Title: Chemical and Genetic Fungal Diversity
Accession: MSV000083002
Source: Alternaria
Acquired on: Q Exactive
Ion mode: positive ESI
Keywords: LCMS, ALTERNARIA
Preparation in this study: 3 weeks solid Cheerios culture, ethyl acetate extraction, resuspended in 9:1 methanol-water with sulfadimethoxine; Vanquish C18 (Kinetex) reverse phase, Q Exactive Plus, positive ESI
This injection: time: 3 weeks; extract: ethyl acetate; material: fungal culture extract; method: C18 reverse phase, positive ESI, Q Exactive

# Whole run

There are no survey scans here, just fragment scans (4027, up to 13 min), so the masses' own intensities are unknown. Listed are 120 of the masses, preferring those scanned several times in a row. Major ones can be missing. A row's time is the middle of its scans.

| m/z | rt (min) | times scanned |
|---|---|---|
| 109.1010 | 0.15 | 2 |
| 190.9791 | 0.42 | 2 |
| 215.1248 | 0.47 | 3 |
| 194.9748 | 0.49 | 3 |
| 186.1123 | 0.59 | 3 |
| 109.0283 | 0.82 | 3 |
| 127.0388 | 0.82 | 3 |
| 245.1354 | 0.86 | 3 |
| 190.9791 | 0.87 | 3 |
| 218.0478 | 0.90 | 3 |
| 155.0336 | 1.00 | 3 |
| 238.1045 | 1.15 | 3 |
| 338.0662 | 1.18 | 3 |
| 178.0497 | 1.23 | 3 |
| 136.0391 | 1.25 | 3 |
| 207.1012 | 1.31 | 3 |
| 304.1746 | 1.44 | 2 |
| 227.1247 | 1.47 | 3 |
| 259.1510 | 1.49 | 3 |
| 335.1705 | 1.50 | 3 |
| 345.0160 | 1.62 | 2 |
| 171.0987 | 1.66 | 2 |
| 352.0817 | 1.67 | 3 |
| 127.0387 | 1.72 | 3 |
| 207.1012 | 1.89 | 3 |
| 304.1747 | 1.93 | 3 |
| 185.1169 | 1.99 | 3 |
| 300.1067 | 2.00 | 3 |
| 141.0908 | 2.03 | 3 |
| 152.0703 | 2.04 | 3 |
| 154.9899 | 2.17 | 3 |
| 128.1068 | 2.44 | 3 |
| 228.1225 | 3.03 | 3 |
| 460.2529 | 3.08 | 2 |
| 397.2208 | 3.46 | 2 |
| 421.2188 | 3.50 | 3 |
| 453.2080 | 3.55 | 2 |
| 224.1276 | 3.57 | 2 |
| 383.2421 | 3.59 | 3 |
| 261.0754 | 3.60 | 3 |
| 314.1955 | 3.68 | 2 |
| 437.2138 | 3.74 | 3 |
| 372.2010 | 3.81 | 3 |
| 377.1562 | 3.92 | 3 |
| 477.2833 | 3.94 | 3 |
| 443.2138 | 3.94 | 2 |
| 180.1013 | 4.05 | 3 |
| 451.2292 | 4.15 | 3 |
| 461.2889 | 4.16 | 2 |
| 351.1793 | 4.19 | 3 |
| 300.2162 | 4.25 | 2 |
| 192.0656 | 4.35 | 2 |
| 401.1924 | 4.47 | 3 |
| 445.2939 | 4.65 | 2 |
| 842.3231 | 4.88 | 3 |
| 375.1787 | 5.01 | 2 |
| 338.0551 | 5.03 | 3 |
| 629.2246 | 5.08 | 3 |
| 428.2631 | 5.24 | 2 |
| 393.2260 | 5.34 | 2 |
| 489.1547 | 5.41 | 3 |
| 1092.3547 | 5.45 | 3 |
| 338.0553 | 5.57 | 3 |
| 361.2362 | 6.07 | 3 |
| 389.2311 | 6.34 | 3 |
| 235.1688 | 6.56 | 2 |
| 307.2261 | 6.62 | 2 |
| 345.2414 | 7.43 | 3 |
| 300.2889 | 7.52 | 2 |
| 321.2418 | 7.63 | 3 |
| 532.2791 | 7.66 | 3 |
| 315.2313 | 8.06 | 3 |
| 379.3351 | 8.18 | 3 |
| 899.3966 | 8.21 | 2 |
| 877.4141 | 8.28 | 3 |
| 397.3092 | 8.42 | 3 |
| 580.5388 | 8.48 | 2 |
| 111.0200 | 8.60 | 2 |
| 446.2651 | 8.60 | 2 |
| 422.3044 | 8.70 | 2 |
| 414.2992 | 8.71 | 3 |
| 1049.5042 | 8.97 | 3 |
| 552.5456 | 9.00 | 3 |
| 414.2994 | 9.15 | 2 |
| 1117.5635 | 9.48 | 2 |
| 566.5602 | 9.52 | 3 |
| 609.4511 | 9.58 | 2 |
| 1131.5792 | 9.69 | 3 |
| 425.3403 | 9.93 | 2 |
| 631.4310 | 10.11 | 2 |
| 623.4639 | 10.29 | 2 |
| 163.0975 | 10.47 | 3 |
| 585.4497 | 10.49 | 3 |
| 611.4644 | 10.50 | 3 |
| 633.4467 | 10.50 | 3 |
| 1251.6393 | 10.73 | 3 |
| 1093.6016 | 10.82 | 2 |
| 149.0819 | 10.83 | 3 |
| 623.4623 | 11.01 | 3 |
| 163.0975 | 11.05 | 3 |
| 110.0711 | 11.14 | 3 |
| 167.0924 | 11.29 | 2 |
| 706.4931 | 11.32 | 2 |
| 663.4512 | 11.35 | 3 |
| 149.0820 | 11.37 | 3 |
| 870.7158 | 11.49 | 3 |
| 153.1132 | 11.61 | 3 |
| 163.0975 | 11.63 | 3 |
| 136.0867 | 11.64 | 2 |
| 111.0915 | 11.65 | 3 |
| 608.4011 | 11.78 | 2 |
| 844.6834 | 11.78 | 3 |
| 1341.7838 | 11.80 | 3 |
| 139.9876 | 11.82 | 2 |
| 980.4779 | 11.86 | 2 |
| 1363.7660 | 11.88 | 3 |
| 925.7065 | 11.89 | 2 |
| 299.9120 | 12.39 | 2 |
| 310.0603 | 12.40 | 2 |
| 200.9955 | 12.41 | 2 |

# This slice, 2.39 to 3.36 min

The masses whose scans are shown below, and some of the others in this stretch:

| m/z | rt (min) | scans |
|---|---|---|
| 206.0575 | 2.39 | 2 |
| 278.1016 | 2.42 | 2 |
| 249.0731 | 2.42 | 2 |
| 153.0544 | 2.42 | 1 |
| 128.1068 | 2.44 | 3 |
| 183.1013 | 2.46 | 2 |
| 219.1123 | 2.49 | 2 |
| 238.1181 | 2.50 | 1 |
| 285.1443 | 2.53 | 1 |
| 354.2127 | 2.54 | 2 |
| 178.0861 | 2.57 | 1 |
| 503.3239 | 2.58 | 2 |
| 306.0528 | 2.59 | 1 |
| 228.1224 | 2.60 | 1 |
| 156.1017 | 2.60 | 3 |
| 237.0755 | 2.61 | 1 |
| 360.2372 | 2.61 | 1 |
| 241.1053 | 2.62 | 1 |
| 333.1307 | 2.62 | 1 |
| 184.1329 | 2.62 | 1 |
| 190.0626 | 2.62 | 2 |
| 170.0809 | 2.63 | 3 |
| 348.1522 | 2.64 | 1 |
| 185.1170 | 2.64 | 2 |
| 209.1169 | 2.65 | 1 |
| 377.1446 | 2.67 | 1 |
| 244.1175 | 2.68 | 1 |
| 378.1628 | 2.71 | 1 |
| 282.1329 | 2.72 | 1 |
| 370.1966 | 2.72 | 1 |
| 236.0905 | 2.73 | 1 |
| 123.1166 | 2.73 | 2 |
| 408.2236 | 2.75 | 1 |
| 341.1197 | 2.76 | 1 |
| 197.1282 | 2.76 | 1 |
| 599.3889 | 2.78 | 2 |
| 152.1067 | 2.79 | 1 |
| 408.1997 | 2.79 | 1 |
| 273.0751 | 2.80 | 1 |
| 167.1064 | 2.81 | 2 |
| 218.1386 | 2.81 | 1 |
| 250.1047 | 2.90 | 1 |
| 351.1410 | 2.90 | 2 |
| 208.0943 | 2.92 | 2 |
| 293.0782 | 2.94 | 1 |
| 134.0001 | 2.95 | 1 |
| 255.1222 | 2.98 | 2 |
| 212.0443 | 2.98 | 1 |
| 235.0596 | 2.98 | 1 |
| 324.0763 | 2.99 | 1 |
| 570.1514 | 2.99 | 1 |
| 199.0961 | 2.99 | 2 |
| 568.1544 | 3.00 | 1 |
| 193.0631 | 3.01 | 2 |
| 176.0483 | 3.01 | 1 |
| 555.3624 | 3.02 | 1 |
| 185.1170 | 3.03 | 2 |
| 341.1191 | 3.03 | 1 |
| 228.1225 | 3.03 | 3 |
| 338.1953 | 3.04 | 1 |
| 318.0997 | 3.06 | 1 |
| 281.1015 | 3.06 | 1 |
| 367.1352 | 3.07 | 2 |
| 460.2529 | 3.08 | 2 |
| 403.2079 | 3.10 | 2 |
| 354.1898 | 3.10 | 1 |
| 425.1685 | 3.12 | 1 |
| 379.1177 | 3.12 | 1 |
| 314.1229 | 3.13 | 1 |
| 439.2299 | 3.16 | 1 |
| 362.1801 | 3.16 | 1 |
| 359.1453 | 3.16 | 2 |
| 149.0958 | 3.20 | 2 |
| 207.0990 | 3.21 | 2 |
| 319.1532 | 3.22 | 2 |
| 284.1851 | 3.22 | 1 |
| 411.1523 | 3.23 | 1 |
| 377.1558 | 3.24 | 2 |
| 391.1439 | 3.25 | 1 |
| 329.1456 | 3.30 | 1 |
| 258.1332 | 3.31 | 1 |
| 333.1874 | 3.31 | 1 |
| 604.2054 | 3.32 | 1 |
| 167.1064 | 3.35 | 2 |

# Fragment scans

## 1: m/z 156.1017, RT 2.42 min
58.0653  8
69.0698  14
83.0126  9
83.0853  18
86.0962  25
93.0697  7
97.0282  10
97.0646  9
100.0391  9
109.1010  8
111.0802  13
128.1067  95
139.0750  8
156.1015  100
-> Ion formula C8H14NO2+; adduct and structure open. (p = 1.00).
Peak assignments: 58.0653 C3H8N+ | 69.0698 C5H9+ | 83.0126 C4H3O2+ | 83.0853 C6H11+ | 86.0962 C5H12N+ | 93.0697 C7H9+ | 97.0282 C5H5O2+ | 97.0646 C6H9O+ | 100.0391 C4H6NO2+ | 111.0802 C7H11O+ | 128.1067 C7H14NO+ | 139.0750 C8H11O2+ | 156.1015 precursor

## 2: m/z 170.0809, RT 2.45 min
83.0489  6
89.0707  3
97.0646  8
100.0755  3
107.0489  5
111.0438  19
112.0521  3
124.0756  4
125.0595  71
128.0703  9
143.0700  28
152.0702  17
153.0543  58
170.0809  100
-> Ion formula C8H12NO3+; adduct and structure open. (p = 0.97).
Peak assignments: 83.0489 C5H7O+ | 97.0646 C6H9O+ | 100.0755 C5H10NO+ | 107.0489 C7H7O+ | 111.0438 C6H7O2+ | 124.0756 C7H10NO+ | 125.0595 C7H9O2+ | 128.0703 C6H10NO2+ | 143.0700 C7H11O3+ | 152.0702 C8H10NO2+ | 153.0543 C8H9O3+ | 170.0809 precursor

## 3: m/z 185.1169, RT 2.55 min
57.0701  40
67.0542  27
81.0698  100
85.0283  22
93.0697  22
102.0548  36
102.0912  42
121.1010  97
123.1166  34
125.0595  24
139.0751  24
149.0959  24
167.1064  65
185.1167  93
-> Likely formula C10H16O3 ([M+H]+, ion C10H17O3+). (p = 0.91).
Peak assignments: 57.0701 C4H9+ | 67.0542 C5H7+ | 81.0698 C6H9+ | 85.0283 C4H5O2+ | 93.0697 C7H9+ | 123.1166 C9H15+ | 125.0595 C7H9O2+ | 139.0751 C8H11O2+ | 149.0959 C10H13O+ | 167.1064 C10H15O2+ | 185.1167 precursor

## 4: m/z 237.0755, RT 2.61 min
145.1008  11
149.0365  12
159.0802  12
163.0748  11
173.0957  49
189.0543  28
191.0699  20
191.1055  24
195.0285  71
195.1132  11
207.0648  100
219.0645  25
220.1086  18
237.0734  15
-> Likely formula C12H12O5 ([M+H]+, ion C12H13O5+). (p = 0.72).
Peak assignments: 159.0802 C11H11O+ | 163.0748 C10H11O2+ | 189.0543 C11H9O3+ | 191.0699 C11H11O3+ | 195.0285 C9H7O5+ | 207.0648 C11H11O4+ | 219.0645 C12H11O4+ | 237.0734 precursor

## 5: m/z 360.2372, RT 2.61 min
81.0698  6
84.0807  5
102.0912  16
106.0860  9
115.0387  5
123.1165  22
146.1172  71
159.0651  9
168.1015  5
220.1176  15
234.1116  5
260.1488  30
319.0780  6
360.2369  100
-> Likely formula C18H33NO6 ([M+H]+, ion C18H34NO6+). (p = 0.96). Likely class: Fatty Acyls.
Possible structures for C18H33NO6 [M+H]+ (probability): 13% COC(=O)CCC(=O)OCCOCCN1C(C)(C)CC(O)CC1(C)C (in silico) | 7% COC(=O)CCC(=O)OC1CC(C)(C)N(OCC(C)(C)O)C(C)(C)C1 | 80% not listed
Peak assignments: 81.0698 C6H9+ | 84.0807 C5H10N+ | 102.0912 C5H12NO+ | 106.0860 C4H12NO2+ | 115.0387 C5H7O3+ | 123.1165 C9H15+ | 146.1172 C7H16NO2+ | 159.0651 C7H11O4+ | 168.1015 C9H14NO2+ | 220.1176 C9H18NO5+ | 260.1488 C12H22NO5+ | 360.2369 precursor

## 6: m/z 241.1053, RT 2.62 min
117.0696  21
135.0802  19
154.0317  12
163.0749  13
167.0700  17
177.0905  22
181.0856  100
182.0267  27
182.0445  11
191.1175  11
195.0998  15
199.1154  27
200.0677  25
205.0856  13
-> Likely formula C12H16O5 ([M+H]+, ion C12H17O5+). (p = 0.94).
Possible structures for C12H16O5 [M+H]+ (probability): 11% 2-carboxyethyl-5-furanpentanoic acid, O=C(O)CCCCc1ccc(CCC(=O)O)o1 | 8% 3,4-dimethyl-5-carboxyethyl-2-furanpropanoic acid, Cc1c(CCC(=O)O)oc(CCC(=O)O)c1C | 4% 3-methyl-5-carboxypropyl-2-furanpropanoic acid, Cc1cc(CCCC(=O)O)oc1CCC(=O)O | 77% not listed
Peak assignments: 117.0696 C9H9+ | 135.0802 C9H11O+ | 163.0749 C10H11O2+ | 167.0700 C9H11O3+ | 177.0905 C11H13O2+ | 181.0856 C10H13O3+ | 200.0677 C9H12O5+• | 205.0856 C12H13O3+

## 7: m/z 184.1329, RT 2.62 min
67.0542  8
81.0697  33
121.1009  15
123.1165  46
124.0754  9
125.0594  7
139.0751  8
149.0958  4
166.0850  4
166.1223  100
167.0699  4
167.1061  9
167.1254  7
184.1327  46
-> Ion formula C10H18NO2+; adduct and structure open. (p = 1.00).
Peak assignments: 67.0542 C5H7+ | 81.0697 C6H9+ | 123.1165 C9H15+ | 124.0754 C7H10NO+ | 125.0594 C7H9O2+ | 139.0751 C8H11O2+ | 166.1223 C10H16NO+ | 167.1061 C10H15O2+ | 184.1327 precursor

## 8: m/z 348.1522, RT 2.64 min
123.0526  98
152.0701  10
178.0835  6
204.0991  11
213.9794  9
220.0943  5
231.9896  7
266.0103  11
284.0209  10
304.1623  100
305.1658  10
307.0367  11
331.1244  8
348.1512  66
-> Likely formula C15H23N3O5 ([M+Na]+, ion C15H23N3NaO5+). (p = 0.94).
Peak assignments: 123.0526 C4H8N2NaO+ | 152.0701 C8H10NO2+ | 178.0835 C8H13NNaO2+ | 204.0991 C10H15NNaO2+ | 220.0943 C10H15NNaO3+ | 304.1623 C14H23N3NaO3+ | 348.1512 precursor

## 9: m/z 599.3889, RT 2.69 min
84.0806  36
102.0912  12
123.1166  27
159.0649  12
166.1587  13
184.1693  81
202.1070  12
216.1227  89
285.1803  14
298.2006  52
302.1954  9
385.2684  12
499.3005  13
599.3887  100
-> Best ion formula, uncertain: C31H55N2O9+. (p = 0.67).
Peak assignments: 84.0806 C5H10N+ | 102.0912 C5H12NO+ | 123.1166 C9H15+ | 159.0649 C7H11O4+ | 166.1587 C11H20N+ | 184.1693 C11H22NO+ | 202.1070 C9H16NO4+ | 216.1227 C10H18NO4+ | 285.1803 C14H25N2O4+ | 298.2006 C16H28NO4+ | 302.1954 C15H28NO5+ | 385.2684 C20H37N2O5+ | 499.3005 C25H43N2O8+ | 599.3887 precursor

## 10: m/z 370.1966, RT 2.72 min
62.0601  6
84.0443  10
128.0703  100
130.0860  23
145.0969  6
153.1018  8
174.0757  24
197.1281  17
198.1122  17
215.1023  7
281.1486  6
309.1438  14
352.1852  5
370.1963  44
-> Ion formula C17H28N3O6+; adduct and structure open. (p = 1.00). Likely class: Carboxylic acids and derivatives.
Peak assignments: 62.0601 C2H8NO+ | 84.0443 C4H6NO+ | 128.0703 C6H10NO2+ | 130.0860 C6H12NO2+ | 145.0969 C6H13N2O2+ | 153.1018 C8H13N2O+ | 174.0757 C7H12NO4+ | 197.1281 C10H17N2O2+ | 198.1122 C10H16NO3+ | 215.1023 C9H15N2O4+ | 281.1486 C14H21N2O4+ | 309.1438 C15H21N2O5+ | 352.1852 C17H26N3O5+ | 370.1963 precursor

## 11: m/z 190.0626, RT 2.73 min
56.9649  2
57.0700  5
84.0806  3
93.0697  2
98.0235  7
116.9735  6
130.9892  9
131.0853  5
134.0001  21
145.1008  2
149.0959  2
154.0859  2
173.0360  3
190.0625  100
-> Likely formula C8H12ClNO2 ([M+H]+, ion C8H13ClNO2+). (p = 0.83).
Peak assignments: 57.0700 C4H9+ | 84.0806 C5H10N+ | 93.0697 C7H9+ | 98.0235 C4H4NO2+ | 116.9735 C4H2ClO2+ | 130.9892 C5H4ClO2+ | 134.0001 C4H5ClNO2+ | 154.0859 C8H12NO2+ | 173.0360 C8H10ClO2+ | 190.0625 precursor

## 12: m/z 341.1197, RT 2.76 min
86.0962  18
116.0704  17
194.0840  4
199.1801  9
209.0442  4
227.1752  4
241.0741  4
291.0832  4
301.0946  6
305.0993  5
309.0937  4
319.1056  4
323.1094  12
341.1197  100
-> Mass differences fit H2O to 323.1094, CH4O to 309.0937, 2 H2O to 305.0993. Small ions: 116.0704 C5H10NO2+, 86.0962 C5H12N+. Possible markers: 86.0962 (leucine or isoleucine immonium).

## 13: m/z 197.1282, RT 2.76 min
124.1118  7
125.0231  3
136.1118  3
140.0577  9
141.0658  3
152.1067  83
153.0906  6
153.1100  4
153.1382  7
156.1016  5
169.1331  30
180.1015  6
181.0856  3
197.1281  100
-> Ion formula C10H17N2O2+; adduct and structure open. (p = 1.00).
Peak assignments: 124.1118 C8H14N+ | 140.0577 C6H8N2O2+• | 152.1067 C9H14NO+ | 153.0906 C9H13O2+ | 153.1382 C9H17N2+ | 156.1016 C8H14NO2+ | 169.1331 C9H17N2O+ | 180.1015 C10H14NO2+ | 197.1281 precursor

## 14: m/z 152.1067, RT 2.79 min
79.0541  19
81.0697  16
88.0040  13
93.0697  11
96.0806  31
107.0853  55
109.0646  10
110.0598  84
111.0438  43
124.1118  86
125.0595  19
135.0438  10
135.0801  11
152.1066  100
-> Ion formula C9H14NO+; adduct and structure open. (p = 1.00).
Peak assignments: 79.0541 C6H7+ | 81.0697 C6H9+ | 93.0697 C7H9+ | 96.0806 C6H10N+ | 107.0853 C8H11+ | 109.0646 C7H9O+ | 110.0598 C6H8NO+ | 124.1118 C8H14N+ | 135.0801 C9H11O+ | 152.1066 precursor

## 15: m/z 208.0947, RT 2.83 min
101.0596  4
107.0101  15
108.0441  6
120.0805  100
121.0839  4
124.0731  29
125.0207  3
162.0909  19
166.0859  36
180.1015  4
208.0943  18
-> Small ions: 120.0805 C8H10N+, 108.0441 C6H6NO+. Possible markers: 120.0805 (phenylalanine immonium).

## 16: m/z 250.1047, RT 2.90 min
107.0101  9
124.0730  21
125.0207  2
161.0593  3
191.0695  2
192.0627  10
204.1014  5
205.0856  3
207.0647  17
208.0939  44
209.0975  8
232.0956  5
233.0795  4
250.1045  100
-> Likely formula C11H17NO4 ([M+Na]+, ion C11H17NNaO4+). (p = 0.80).
Peak assignments: 107.0101 C4H4NaO2+ | 124.0730 C5H11NNaO+ | 125.0207 C4H6NaO3+ | 161.0593 C10H9O2+ | 191.0695 C11H11O3+ | 192.0627 C8H11NNaO3+ | 208.0939 C9H15NNaO3+ | 250.1045 precursor

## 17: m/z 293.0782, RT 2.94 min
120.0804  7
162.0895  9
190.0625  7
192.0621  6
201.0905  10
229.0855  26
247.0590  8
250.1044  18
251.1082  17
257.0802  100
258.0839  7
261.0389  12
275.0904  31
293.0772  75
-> Best ion formula, uncertain: C13H18KO5+. This ion alone may not settle the call.

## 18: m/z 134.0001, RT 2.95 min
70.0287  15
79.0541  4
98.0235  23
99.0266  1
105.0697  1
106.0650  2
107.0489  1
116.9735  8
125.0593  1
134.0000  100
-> Best ion formula, uncertain: C4H5ClNO2+. (p = 0.81).
Peak assignments: 70.0287 C3H4NO+ | 98.0235 C4H4NO2+ | 116.9735 C4H2ClO2+ | 134.0000 precursor

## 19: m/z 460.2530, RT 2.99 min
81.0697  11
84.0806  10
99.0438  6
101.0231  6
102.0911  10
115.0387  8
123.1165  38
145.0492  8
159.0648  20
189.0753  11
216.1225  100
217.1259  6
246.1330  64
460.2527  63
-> Best ion formula, uncertain: C22H38NO9+. (p = 0.87).
Peak assignments: 81.0697 C6H9+ | 84.0806 C5H10N+ | 99.0438 C5H7O2+ | 101.0231 C4H5O3+ | 102.0911 C5H12NO+ | 115.0387 C5H7O3+ | 123.1165 C9H15+ | 145.0492 C6H9O4+ | 159.0648 C7H11O4+ | 189.0753 C8H13O5+ | 216.1225 C10H18NO4+ | 246.1330 C11H20NO5+ | 460.2527 precursor

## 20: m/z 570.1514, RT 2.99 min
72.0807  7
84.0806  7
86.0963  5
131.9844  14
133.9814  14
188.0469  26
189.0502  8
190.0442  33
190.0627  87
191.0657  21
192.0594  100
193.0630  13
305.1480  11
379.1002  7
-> Small ions: 86.0963 C5H12N+, 84.0806 C5H10N+, 72.0807 C4H10N+.

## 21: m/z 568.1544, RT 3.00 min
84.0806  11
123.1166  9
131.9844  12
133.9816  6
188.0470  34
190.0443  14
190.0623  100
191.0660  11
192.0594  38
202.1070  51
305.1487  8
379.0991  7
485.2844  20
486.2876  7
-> Small ions: 123.1166 C9H15+, 84.0806 C5H10N+.

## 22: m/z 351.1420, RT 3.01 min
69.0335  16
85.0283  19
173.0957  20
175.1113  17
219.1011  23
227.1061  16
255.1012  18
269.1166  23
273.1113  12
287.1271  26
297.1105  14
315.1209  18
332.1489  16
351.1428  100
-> Mass differences fit 2 H2O to 315.1209, CH2O2 + H2O to 287.1271, C5H8O4 to 219.1011, C6H8O6 to 175.1113. Small ions: 85.0283 C4H5O2+, 69.0335 C4H5O+.

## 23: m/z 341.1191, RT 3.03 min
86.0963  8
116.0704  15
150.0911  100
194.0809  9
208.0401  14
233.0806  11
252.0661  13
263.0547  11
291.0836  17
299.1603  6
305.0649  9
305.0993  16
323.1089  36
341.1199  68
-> Mass differences fit H2O to 323.1089, 2 H2O to 305.0993. Small ions: 116.0704 C5H10NO2+, 86.0963 C5H12N+.

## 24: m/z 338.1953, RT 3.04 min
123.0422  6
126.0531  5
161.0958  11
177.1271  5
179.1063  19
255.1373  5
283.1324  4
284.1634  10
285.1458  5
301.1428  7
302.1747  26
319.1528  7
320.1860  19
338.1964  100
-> Ion formula C18H28NO5+; adduct and structure open. (p = 0.99).
Possible structures for C18H24O5 [M+NH4]+ (probability): 18% a Zearalenol, CC1CCCC(O)CCCC=Cc2cc(O)cc(O)c2C(=O)O1 | 6% Zearalanone, CC1CCCC(=O)CCCCCc2cc(O)cc(O)c2C(=O)O1 | 76% not listed
Peak assignments: 161.0958 C11H13O+ | 177.1271 C12H17O+ | 179.1063 C11H15O2+ | 255.1373 C17H19O2+ | 284.1634 C18H22NO2+ | 302.1747 C18H24NO3+ | 320.1860 C18H26NO4+ | 338.1964 precursor

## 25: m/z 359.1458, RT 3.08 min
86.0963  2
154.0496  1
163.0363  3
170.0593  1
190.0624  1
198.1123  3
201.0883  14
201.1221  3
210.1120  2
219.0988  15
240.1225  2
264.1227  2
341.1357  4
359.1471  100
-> Mass differences fit H2O to 341.1357. Small ions: 154.0496 C7H8NO3+, 86.0963 C5H12N+.

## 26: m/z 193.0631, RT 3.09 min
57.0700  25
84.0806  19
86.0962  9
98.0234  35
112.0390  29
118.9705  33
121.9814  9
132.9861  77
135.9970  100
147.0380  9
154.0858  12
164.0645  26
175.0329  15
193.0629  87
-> Small ions: 86.0962 C5H12N+, 84.0806 C5H10N+, 57.0700 C4H9+. Possible markers: 84.0806 (lysine or pipecolate immonium).

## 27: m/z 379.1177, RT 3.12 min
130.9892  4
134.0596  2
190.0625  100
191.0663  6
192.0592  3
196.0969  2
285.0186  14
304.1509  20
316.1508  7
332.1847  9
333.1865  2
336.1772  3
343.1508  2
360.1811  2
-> Likely formula C8H12ClNO2 ([2M+H]+, ion C16H25Cl2N2O4+). This ion alone may not settle the call. (p = 0.72).
Peak assignments: 190.0625 C8H13ClNO2+

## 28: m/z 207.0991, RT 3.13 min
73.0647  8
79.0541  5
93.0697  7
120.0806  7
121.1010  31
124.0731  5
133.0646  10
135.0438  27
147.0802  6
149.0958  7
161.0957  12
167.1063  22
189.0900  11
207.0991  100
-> Small ions: 93.0697 C7H9+, 79.0541 C6H7+, 73.0647 C4H9O+. Formula candidates: C10H16NaO3+ 0.08.

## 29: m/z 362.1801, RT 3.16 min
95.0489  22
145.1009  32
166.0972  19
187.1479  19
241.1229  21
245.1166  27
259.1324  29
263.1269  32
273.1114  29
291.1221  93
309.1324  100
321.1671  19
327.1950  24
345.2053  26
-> Best ion formula, uncertain: C16H28NO8+. (p = 0.84).
Peak assignments: 95.0489 C6H7O+ | 145.1009 C11H13+ | 187.1479 C14H19+ | 245.1166 C15H17O3+ | 263.1269 C15H19O4+ | 273.1114 C16H17O4+ | 291.1221 C16H19O5+ | 309.1324 C16H21O6+

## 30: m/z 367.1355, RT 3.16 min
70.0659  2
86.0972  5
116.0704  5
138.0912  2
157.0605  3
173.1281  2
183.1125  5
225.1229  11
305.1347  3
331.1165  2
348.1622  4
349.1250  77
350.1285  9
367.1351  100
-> Best ion formula, uncertain: C16H24NaO8+. This scan alone may not settle the call. (p = 0.86).
Peak assignments: 305.1347 C15H22NaO5+ | 349.1250 C16H22NaO7+ | 367.1351 precursor

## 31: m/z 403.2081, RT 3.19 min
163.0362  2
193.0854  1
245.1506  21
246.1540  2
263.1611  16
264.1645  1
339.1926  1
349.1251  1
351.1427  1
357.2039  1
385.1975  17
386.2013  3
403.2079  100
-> Likely formula C21H32O6 ([M+Na]+, ion C21H32NaO6+). (p = 0.74).
Peak assignments: 163.0362 C7H8NaO3+ | 193.0854 C11H13O3+ | 245.1506 C14H22NaO2+ | 263.1611 C14H24NaO3+ | 385.1975 C21H30NaO5+ | 403.2079 precursor

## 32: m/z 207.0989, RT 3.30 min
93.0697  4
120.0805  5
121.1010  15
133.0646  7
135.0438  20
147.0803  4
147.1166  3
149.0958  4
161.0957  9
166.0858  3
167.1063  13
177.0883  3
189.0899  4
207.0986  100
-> Mass differences fit CH2O to 177.0883. Small ions: 93.0697 C7H9+. Formula candidates: C10H16NaO3+ 0.08.

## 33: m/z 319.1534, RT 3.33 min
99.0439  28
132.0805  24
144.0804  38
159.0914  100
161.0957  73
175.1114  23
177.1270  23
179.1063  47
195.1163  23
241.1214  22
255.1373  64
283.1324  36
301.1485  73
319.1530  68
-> Mass differences fit 2 H2O to 283.1324, CH2O2 + H2O to 255.1373. Small ions: 159.0914 C10H11N2+, 144.0804 C10H10N+, 132.0805 C9H10N+, 99.0439 C5H7O2+. Possible markers: 159.0914 (tryptophan immonium).

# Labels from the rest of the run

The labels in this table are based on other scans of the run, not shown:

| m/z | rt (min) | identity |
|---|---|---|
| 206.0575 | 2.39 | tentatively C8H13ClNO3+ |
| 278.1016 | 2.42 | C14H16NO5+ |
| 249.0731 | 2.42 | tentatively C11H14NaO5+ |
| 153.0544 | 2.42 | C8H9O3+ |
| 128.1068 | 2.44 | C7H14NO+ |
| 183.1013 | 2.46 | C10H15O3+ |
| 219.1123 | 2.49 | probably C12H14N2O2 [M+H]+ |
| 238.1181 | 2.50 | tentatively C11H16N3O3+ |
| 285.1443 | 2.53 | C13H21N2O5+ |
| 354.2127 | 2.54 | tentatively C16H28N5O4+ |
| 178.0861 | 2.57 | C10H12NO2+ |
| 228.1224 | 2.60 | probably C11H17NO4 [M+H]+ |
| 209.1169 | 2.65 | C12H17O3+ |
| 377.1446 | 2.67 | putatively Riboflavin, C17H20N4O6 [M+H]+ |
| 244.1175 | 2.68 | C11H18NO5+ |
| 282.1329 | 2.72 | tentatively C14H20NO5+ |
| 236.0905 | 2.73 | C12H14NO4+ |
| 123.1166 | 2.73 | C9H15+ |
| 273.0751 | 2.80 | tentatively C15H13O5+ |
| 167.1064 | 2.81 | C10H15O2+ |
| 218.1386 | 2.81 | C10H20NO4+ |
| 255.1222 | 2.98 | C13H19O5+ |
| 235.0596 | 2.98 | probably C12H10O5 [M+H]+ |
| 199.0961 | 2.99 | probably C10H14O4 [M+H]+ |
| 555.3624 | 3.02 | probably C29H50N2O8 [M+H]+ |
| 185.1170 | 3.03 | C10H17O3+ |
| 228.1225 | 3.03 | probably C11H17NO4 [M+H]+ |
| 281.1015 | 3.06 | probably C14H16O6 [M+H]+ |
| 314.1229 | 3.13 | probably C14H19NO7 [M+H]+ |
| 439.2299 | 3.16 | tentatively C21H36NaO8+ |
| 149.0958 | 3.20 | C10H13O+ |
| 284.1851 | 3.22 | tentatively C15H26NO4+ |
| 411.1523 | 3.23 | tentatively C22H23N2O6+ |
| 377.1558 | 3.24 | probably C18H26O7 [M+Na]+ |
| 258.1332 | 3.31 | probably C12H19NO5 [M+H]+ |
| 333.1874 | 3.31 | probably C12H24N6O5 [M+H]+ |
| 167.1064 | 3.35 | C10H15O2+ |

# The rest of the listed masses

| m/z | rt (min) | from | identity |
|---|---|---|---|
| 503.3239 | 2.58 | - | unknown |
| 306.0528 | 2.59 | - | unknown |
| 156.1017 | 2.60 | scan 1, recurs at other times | C8H14NO2+ (perhaps background, or a peak's tail) |
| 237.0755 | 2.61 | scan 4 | probably C12H12O5 [M+H]+ |
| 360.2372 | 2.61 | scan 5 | probably C18H33NO6 [M+H]+ |
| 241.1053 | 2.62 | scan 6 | probably C12H16O5 [M+H]+ |
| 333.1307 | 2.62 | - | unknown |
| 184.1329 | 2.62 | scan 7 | C10H18NO2+ |
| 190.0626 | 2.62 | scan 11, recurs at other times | probably C8H12ClNO2 [M+H]+ (perhaps background, or a peak's tail) |
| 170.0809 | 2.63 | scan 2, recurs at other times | C8H12NO3+ (perhaps background, or a peak's tail) |
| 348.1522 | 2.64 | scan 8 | probably C15H23N3O5 [M+Na]+ |
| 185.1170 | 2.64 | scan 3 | probably C10H16O3 [M+H]+ |
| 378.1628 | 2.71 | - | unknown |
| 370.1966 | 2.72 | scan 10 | C17H28N3O6+ |
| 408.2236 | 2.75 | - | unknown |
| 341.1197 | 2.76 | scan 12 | unknown |
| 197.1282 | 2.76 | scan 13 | C10H17N2O2+ |
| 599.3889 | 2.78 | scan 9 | tentatively C31H55N2O9+ |
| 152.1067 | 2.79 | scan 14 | C9H14NO+ |
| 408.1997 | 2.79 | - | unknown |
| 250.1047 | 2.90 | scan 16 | probably C11H17NO4 [M+Na]+ |
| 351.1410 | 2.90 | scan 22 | unknown |
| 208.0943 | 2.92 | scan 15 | unknown |
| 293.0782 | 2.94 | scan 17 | tentatively C13H18KO5+ |
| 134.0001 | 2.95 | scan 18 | tentatively C4H5ClNO2+ |
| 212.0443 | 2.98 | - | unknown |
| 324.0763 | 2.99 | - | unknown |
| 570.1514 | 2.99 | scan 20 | unknown |
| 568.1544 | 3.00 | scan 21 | unknown |
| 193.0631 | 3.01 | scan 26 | unknown |
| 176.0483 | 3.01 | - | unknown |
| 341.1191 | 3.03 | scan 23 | unknown |
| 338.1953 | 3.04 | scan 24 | C18H28NO5+ |
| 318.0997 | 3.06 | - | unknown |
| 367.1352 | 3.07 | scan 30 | tentatively C16H24NaO8+ |
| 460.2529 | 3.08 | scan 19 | tentatively C22H38NO9+ |
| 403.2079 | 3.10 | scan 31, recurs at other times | probably C21H32O6 [M+Na]+ (perhaps background, or a peak's tail) |
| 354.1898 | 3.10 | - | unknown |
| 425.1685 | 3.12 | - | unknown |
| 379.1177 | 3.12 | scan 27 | probably C8H12ClNO2 [2M+H]+ |
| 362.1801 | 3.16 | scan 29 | tentatively C16H28NO8+ |
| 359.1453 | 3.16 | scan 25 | unknown |
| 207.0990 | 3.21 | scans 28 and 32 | unknown |
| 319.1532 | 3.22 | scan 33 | unknown |
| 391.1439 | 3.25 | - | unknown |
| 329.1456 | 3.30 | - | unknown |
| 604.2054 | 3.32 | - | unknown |